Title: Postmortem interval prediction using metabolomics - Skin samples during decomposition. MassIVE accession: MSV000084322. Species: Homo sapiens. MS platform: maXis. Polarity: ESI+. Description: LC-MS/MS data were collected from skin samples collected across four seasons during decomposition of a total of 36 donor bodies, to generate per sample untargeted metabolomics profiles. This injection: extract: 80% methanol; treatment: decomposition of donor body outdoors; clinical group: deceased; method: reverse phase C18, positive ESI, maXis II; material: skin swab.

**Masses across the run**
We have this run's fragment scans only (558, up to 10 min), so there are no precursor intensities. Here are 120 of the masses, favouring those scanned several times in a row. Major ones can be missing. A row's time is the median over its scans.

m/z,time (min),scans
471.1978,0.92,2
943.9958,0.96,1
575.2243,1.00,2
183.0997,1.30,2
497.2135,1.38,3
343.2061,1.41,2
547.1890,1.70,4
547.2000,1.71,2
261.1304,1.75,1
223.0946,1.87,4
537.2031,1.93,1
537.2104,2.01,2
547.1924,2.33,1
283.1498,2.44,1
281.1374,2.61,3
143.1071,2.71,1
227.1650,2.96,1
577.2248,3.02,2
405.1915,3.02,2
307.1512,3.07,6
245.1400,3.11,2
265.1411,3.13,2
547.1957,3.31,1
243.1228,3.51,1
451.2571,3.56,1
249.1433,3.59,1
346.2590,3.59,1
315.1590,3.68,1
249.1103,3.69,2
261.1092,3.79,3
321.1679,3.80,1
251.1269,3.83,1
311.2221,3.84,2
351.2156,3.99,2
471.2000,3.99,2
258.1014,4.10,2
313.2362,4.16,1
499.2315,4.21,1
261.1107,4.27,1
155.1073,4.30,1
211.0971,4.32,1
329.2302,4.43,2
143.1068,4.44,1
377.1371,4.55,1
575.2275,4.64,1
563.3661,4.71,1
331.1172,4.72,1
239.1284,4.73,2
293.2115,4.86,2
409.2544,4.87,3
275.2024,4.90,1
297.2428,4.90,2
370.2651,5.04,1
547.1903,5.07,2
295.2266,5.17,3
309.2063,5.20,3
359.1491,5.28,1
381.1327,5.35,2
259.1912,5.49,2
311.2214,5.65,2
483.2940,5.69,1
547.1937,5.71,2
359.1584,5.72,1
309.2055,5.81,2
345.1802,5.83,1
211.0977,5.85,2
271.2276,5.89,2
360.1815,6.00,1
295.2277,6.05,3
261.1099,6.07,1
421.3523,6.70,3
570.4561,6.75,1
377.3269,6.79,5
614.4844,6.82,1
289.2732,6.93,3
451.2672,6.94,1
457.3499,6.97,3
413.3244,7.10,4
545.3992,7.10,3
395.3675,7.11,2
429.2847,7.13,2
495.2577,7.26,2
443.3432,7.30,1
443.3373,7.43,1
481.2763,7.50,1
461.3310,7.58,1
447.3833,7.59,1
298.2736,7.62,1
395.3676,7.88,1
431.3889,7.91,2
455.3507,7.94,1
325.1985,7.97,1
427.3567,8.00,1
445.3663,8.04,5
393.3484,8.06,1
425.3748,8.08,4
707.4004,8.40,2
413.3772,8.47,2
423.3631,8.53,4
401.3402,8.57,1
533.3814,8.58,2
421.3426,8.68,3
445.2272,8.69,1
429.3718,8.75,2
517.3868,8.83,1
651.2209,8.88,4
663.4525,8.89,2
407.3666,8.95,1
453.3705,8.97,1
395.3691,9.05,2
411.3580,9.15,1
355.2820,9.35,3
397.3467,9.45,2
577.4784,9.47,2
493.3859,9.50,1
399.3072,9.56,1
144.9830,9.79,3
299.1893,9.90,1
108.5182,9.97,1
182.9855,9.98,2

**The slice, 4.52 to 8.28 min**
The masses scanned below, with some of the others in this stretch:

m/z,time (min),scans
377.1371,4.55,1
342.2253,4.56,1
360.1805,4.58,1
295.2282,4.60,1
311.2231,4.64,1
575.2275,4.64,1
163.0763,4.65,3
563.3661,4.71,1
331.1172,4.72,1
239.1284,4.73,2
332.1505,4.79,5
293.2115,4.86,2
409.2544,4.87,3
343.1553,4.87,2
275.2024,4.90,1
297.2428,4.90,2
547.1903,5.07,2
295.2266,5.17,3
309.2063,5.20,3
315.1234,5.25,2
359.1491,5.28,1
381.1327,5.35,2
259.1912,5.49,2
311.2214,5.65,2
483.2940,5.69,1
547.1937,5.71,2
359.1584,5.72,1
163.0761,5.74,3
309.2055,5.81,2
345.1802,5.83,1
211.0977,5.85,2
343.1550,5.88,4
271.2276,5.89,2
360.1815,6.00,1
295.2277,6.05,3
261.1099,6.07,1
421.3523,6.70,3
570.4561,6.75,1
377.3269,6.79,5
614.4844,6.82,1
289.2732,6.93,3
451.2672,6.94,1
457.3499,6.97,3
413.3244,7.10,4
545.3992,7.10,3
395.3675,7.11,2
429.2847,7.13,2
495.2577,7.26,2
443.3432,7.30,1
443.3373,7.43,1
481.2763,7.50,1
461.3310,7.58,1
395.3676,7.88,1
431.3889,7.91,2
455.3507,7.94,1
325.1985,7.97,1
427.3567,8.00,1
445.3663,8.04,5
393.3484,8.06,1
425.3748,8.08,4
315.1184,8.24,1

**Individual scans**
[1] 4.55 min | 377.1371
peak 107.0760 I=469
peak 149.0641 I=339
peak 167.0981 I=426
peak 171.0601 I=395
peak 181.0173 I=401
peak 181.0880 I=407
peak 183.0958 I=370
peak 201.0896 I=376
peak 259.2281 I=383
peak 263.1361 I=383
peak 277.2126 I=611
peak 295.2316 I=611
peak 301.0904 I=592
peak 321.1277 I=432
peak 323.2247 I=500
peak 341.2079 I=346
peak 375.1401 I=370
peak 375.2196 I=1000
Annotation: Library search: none. Formula: undetermined.

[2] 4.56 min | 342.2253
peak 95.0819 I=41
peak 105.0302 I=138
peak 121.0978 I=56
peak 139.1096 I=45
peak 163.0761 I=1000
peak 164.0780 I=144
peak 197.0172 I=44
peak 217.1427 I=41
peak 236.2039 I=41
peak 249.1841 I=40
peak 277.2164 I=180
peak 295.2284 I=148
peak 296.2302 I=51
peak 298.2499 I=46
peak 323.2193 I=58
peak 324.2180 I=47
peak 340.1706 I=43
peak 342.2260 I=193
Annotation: Tentative composition C18H32NO5+. (p = 0.58).
Peaks:
163.0761 C10H11O2+
217.1427 C11H21O4+ (C7H11NO lost)
324.2180 C18H30NO4+ (H2O lost)
342.2260 C18H32NO5+ precursor

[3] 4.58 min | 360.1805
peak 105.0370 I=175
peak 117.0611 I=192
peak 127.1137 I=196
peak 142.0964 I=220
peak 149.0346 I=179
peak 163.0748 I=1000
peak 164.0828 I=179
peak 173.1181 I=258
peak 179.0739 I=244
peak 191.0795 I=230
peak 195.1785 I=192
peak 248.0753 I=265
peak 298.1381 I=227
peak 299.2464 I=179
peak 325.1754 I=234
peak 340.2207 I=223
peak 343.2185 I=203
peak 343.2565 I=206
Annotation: Tentative composition C20H26NO5+. Much of the strong signal is not assigned to this ion.

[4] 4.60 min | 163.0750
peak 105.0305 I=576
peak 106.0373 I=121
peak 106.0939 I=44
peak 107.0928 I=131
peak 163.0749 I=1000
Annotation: Tentative composition C10H11O2+.

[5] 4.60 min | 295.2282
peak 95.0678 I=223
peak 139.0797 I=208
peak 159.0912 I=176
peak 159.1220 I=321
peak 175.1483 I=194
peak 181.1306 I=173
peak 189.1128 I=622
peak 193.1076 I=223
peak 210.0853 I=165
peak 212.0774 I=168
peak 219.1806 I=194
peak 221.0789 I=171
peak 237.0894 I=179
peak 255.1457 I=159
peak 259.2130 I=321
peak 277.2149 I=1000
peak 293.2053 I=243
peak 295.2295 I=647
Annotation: Ion formula C18H31O3+; adduct and structure open. This scan alone may not settle the call. Much of the strong signal is not assigned to this ion.

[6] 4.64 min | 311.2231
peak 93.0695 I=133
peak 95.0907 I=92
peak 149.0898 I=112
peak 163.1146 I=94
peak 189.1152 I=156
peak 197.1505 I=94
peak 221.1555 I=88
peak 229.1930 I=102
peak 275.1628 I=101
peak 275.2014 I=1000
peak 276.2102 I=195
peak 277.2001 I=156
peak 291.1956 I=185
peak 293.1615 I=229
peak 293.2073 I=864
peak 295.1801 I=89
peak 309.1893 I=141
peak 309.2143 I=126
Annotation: Tentative composition C18H31O4+.

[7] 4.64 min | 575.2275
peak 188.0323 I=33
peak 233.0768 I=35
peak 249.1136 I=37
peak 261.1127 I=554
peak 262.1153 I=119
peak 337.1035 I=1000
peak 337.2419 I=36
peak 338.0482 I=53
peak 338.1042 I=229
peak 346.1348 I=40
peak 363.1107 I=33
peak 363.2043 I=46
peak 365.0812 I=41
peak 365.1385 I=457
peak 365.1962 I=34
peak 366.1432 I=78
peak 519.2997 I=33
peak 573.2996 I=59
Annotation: Ion C31H36NaO9+, likely [M+Na]+ of C31H36O9; structure open. (p = 0.76).
Peaks:
365.0812 C15H18NaO9+

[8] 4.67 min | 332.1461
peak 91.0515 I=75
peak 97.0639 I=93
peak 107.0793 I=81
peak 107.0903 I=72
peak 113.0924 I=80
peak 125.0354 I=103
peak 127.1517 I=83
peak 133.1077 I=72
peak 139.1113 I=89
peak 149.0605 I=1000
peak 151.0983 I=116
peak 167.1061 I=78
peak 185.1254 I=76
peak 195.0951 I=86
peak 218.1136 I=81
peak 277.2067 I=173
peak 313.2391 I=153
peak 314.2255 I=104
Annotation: Tentative composition C18H22NO5+. This scan alone may not settle the call. (p = 0.89).
Peaks:
97.0639 C6H9O+
139.1113 C9H15O+ (C9H7NO4 lost)
149.0605 C9H9O2+ (C9H13NO3 lost)
151.0983 C6H15O4+ (C12H7NO lost)
167.1061 C10H15O2+ (C8H7NO3 lost)

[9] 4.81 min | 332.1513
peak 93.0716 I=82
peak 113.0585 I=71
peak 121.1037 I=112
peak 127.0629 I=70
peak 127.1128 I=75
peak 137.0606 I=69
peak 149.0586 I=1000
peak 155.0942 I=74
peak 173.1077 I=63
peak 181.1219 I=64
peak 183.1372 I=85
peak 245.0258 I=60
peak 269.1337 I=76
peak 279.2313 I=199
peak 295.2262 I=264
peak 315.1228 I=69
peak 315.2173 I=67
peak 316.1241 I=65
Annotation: Tentative composition C18H22NO5+. This scan alone may not settle the call. (p = 0.77).
Peaks:
93.0716 C7H9+
113.0585 C6H9O2+
127.1128 C8H15O+
137.0606 C8H9O2+ (C10H13NO3 lost)
149.0586 C9H9O2+ (C9H13NO3 lost)
181.1219 C11H17O2+ (C7H5NO3 lost)
315.1228 C18H19O5+ (NH3 lost)

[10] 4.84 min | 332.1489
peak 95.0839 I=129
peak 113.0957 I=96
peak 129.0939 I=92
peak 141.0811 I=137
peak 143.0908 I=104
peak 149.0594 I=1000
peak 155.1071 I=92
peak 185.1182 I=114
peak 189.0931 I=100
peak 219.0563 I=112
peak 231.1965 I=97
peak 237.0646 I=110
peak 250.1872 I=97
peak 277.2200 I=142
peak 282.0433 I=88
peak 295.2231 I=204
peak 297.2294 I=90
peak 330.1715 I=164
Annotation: Tentative composition C18H22NO5+. (p = 0.62).
Structure candidates for C18H18O5 [M+NH4]+, most likely first:
Diethylene glycol dibenzoate, O=C(OCCOCCOC(=O)c1ccccc1)c1ccccc1, p=0.10
none of these, p=0.90
Peaks:
95.0839 C7H11+
113.0957 C7H13O+
149.0594 C9H9O2+ (C9H13NO3 lost)
155.1071 C9H15O2+ (C9H7NO3 lost)
185.1182 C10H17O3+ (C8H5NO2 lost)
189.0931 C12H13O2+ (C6H9NO3 lost)

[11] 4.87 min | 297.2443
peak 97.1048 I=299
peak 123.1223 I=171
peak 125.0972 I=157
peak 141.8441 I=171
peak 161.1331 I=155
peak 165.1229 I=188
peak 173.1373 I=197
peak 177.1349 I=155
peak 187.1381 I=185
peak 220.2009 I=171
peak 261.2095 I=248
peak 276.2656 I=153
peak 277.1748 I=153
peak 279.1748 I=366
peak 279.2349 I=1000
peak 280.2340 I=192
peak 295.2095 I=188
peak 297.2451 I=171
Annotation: Ion formula C18H33O3+; adduct and structure open. This scan alone may not settle the call. Much of the strong signal is not assigned to this ion.

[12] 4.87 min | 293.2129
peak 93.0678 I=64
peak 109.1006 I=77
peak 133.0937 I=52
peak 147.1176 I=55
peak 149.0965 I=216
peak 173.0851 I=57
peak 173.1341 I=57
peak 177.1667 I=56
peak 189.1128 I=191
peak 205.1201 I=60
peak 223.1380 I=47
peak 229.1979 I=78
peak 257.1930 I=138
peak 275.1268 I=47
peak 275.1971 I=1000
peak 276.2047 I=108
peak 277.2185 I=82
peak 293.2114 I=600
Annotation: Ion formula C18H29O3+; adduct and structure open. This scan alone may not settle the call. Much of the strong signal is not assigned to this ion.

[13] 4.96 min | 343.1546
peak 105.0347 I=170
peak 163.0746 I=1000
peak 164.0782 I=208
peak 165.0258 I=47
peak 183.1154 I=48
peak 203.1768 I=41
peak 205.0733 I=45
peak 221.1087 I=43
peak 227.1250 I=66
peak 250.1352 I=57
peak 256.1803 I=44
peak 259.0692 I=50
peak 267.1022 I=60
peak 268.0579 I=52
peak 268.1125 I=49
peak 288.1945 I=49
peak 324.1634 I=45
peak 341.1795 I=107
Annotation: [M+H]+ of C20H22O5, probably Di(propylene glycol) dibenzoate, CC(COCC(C)OC(=O)c1ccccc1)OC(=O)c1ccccc1. (p = 0.79).
Structure candidates for C20H22O5 [M+H]+, most likely first:
Di(propylene glycol) dibenzoate, CC(COCC(C)OC(=O)c1ccccc1)OC(=O)c1ccccc1, p=0.79
2-(2-benzoyloxypropoxy)propyl benzoate, CC(COC(=O)c1ccccc1)OCC(C)OC(=O)c1ccccc1, p=0.04
none of these, p=0.17
Peaks:
105.0347 C7H5O+ benzoyl
163.0746 C10H11O2+ (piece *CC(C)OC(=O)c1ccccc1)
183.1154 C14H15+ (C6H8O5 lost)
267.1022 C17H15O3+ (C3H8O2 lost)

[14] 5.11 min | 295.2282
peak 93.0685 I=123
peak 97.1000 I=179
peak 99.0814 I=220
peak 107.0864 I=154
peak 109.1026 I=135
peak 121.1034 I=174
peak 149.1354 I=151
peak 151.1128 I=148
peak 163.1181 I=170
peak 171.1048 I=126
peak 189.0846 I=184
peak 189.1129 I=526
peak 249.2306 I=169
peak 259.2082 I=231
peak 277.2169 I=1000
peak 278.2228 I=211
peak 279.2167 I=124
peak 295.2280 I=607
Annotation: Tentative composition C18H31O3+. (p = 0.87).
Peaks:
93.0685 C7H9+
97.1000 C7H13+ (C11H18O3 lost)
99.0814 C6H11O+ (C12H20O2 lost)
107.0864 C8H11+ (C10H20O3 lost)
109.1026 C8H13+ (C10H18O3 lost)
151.1128 C10H15O+ (C8H16O2 lost)
259.2082 C18H27O+ (2 H2O lost)
277.2169 C18H29O2+ (H2O lost)
295.2280 C18H31O3+ precursor

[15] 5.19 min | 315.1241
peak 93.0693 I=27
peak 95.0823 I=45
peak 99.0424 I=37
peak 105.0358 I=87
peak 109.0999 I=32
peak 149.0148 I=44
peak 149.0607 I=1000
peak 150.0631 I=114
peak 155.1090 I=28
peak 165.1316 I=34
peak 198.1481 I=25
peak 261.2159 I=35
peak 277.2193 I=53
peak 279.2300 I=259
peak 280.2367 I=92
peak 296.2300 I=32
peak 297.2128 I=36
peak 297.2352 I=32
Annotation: [M+H]+ of C18H18O5, probably Diethylene glycol dibenzoate, O=C(OCCOCCOC(=O)c1ccccc1)c1ccccc1. This scan alone may not settle the call. (p = 0.80).
Structure candidates for C18H18O5 [M+H]+, most likely first:
Diethylene glycol dibenzoate, O=C(OCCOCCOC(=O)c1ccccc1)c1ccccc1, p=0.80
none of these, p=0.20
Peaks:
149.0607 C9H9O2+ (piece *CCOC(=O)c1ccccc1)

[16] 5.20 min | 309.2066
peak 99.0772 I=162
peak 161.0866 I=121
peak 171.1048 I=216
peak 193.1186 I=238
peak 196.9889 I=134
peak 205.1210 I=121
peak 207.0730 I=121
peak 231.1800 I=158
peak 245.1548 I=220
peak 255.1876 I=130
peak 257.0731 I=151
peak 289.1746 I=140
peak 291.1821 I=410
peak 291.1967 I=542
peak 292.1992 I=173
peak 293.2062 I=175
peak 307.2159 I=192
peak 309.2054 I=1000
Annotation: Tentative composition C18H29O4+. This scan alone may not settle the call. Much of the strong signal is not assigned to this ion.

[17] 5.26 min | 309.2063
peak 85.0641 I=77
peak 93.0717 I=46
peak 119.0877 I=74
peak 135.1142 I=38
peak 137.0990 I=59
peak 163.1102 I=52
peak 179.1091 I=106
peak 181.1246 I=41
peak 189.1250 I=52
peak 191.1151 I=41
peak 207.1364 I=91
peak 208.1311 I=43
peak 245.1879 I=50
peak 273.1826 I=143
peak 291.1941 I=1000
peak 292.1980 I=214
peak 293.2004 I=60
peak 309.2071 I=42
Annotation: Ion C18H29O4+, likely [M+H]+ of C18H28O4; structure open. (p = 0.79).
Peaks:
85.0641 C5H9O+
163.1102 C11H15O+ (C7H14O3 lost)
207.1364 C13H19O2+ (C5H10O2 lost)
245.1879 C17H25O+ (CH2O2 + H2O lost)
273.1826 C18H25O2+ (2 H2O lost)
291.1941 C18H27O3+ (H2O lost)
309.2071 C18H29O4+ precursor

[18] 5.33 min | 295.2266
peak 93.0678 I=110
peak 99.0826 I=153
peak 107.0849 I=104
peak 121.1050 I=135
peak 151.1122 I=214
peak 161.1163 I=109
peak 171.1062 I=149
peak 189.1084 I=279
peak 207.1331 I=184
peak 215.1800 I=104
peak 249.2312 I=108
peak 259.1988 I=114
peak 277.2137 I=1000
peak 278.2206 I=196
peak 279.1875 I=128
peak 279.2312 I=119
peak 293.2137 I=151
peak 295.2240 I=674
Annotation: Ion formula C18H31O3+; adduct and structure open.

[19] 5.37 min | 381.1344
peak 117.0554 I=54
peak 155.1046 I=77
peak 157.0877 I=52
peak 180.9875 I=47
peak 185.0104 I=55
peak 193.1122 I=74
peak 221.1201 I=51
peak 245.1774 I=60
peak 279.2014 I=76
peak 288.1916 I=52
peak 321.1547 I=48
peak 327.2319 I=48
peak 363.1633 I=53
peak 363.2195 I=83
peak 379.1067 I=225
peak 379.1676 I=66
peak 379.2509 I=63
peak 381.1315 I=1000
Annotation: Tentative composition C20H22NaO6+. Another ion of the same compound would help confirm this.

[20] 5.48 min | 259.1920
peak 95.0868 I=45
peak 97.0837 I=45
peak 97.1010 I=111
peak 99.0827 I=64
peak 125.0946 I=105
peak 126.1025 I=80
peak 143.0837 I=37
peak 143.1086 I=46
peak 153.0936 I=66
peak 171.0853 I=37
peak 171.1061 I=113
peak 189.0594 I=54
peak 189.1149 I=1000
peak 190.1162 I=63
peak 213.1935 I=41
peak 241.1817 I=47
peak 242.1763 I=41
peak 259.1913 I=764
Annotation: Tentative composition C14H27O4+. This scan alone may not settle the call. Much of the strong signal is not assigned to this ion.

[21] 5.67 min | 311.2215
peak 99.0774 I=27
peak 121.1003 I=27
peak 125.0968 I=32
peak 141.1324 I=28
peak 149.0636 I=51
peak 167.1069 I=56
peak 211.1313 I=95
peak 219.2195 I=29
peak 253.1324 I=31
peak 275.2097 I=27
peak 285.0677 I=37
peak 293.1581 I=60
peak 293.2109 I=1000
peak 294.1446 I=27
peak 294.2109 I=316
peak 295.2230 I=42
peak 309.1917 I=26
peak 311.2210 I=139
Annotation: Ion C18H31O4+, likely [M+H]+ of C18H30O4; structure open. (p = 0.85).
Peaks:
167.1069 C10H15O2+ (C8H16O2 lost)
211.1313 C12H19O3+ (C6H12O lost)
293.2109 C18H29O3+ (H2O lost)
311.2210 C18H31O4+ precursor

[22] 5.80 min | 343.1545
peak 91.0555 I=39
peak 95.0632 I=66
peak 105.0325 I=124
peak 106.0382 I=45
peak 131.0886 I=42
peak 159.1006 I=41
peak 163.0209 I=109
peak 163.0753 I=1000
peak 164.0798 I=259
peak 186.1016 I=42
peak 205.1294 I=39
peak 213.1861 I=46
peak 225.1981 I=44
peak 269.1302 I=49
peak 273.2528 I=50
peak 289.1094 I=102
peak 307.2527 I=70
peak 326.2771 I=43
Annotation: [M+H]+ of C20H22O5, probably Di(propylene glycol) dibenzoate, CC(COCC(C)OC(=O)c1ccccc1)OC(=O)c1ccccc1. (p = 0.81).
Structure candidates for C20H22O5 [M+H]+, most likely first:
Di(propylene glycol) dibenzoate, CC(COCC(C)OC(=O)c1ccccc1)OC(=O)c1ccccc1, p=0.81
2-(2-benzoyloxypropoxy)propyl benzoate, CC(COC(=O)c1ccccc1)OCC(C)OC(=O)c1ccccc1, p=0.03
none of these, p=0.16
Peaks:
105.0325 C7H5O+ benzoyl
159.1006 C8H15O3+ (C12H8O2 lost)
163.0753 C10H11O2+ (piece *CC(C)OC(=O)c1ccccc1)
289.1094 C16H17O5+ (C4H6 lost)

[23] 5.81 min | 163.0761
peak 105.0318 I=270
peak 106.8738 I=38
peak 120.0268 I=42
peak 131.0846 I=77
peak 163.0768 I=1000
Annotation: Tentative composition C10H11O2+. Possibly formed in the source. (p = 0.64).
Peaks:
105.0318 C7H5O+ (C3H6O lost)
163.0768 C10H11O2+ precursor

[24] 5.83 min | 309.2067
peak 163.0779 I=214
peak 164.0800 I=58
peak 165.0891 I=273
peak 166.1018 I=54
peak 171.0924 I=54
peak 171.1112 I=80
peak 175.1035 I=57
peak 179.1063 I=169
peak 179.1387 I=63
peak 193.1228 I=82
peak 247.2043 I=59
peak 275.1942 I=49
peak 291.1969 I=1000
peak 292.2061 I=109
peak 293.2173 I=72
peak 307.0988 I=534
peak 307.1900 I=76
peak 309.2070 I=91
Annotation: Tentative composition C18H29O4+. This scan alone may not settle the call. (p = 0.81).
Peaks:
179.1063 C11H15O2+ (C7H14O2 lost)
193.1228 C12H17O2+ (C6H12O2 lost)
247.2043 C17H27O+ (CH2O3 lost)
291.1969 C18H27O3+ (H2O lost)
309.2070 C18H29O4+ precursor

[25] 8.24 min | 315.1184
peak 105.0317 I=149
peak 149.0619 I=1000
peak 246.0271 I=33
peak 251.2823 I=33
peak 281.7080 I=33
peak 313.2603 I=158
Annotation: Tentative composition C18H19O5+. This scan alone may not settle the call. Much of the strong signal is not assigned to this ion.

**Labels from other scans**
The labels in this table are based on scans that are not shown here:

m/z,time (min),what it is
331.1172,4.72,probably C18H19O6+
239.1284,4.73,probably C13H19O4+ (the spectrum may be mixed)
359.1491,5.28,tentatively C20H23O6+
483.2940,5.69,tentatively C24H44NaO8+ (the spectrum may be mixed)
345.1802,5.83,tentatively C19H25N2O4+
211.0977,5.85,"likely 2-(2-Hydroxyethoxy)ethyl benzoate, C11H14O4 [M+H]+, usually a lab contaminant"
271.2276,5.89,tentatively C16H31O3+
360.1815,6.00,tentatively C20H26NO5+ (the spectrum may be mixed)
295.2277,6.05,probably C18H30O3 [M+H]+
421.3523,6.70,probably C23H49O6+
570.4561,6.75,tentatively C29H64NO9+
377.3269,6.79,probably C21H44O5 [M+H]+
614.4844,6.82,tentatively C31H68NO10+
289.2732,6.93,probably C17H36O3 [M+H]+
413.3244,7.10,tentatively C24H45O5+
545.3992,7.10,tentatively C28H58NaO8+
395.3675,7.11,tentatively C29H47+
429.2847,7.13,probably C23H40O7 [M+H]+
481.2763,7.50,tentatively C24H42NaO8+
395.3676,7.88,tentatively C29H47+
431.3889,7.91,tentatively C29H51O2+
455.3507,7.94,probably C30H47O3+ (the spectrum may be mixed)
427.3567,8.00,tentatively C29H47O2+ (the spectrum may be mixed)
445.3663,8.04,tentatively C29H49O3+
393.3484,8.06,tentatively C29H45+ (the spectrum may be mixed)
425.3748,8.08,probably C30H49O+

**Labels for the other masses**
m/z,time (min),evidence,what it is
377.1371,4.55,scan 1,not assigned
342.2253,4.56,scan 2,tentatively C18H32NO5+
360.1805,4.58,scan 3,tentatively C20H26NO5+ (the spectrum may be mixed)
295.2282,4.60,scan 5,probably C18H31O3+ (the spectrum may be mixed)
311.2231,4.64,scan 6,tentatively C18H31O4+
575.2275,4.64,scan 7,probably C31H36O9 [M+Na]+
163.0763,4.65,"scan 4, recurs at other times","tentatively C10H11O2+ (perhaps background, or a peak's tail)"
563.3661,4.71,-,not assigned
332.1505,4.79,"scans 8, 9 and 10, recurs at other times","tentatively C18H22NO5+ (perhaps background, or a peak's tail)"
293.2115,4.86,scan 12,probably C18H29O3+ (the spectrum may be mixed)
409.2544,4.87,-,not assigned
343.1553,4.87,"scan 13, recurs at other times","likely Di(propylene glycol) dibenzoate, C20H22O5 [M+H]+, usually a lab contaminant (perhaps background, or a peak's tail)"
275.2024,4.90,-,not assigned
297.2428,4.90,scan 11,probably C18H33O3+ (the spectrum may be mixed)
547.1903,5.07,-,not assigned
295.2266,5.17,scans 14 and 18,tentatively C18H31O3+
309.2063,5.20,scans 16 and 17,probably C18H28O4 [M+H]+
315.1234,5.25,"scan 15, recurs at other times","likely Diethylene glycol dibenzoate, C18H18O5 [M+H]+, usually a lab contaminant (perhaps background, or a peak's tail)"
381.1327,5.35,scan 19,tentatively C20H22NaO6+
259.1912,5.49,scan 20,tentatively C14H27O4+ (the spectrum may be mixed)
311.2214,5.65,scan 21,probably C18H30O4 [M+H]+
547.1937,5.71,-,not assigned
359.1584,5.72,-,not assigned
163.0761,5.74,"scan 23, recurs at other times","tentatively C10H11O2+ (perhaps background, or a peak's tail)"
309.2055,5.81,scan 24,tentatively C18H29O4+
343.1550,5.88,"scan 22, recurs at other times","likely Di(propylene glycol) dibenzoate, C20H22O5 [M+H]+, usually a lab contaminant (perhaps background, or a peak's tail)"
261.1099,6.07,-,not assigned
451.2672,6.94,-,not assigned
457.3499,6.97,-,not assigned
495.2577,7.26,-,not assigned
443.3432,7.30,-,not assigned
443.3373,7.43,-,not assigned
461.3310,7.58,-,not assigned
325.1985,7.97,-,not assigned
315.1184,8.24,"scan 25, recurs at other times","tentatively C18H19O5+ (the spectrum may be mixed) (perhaps background, or a peak's tail)"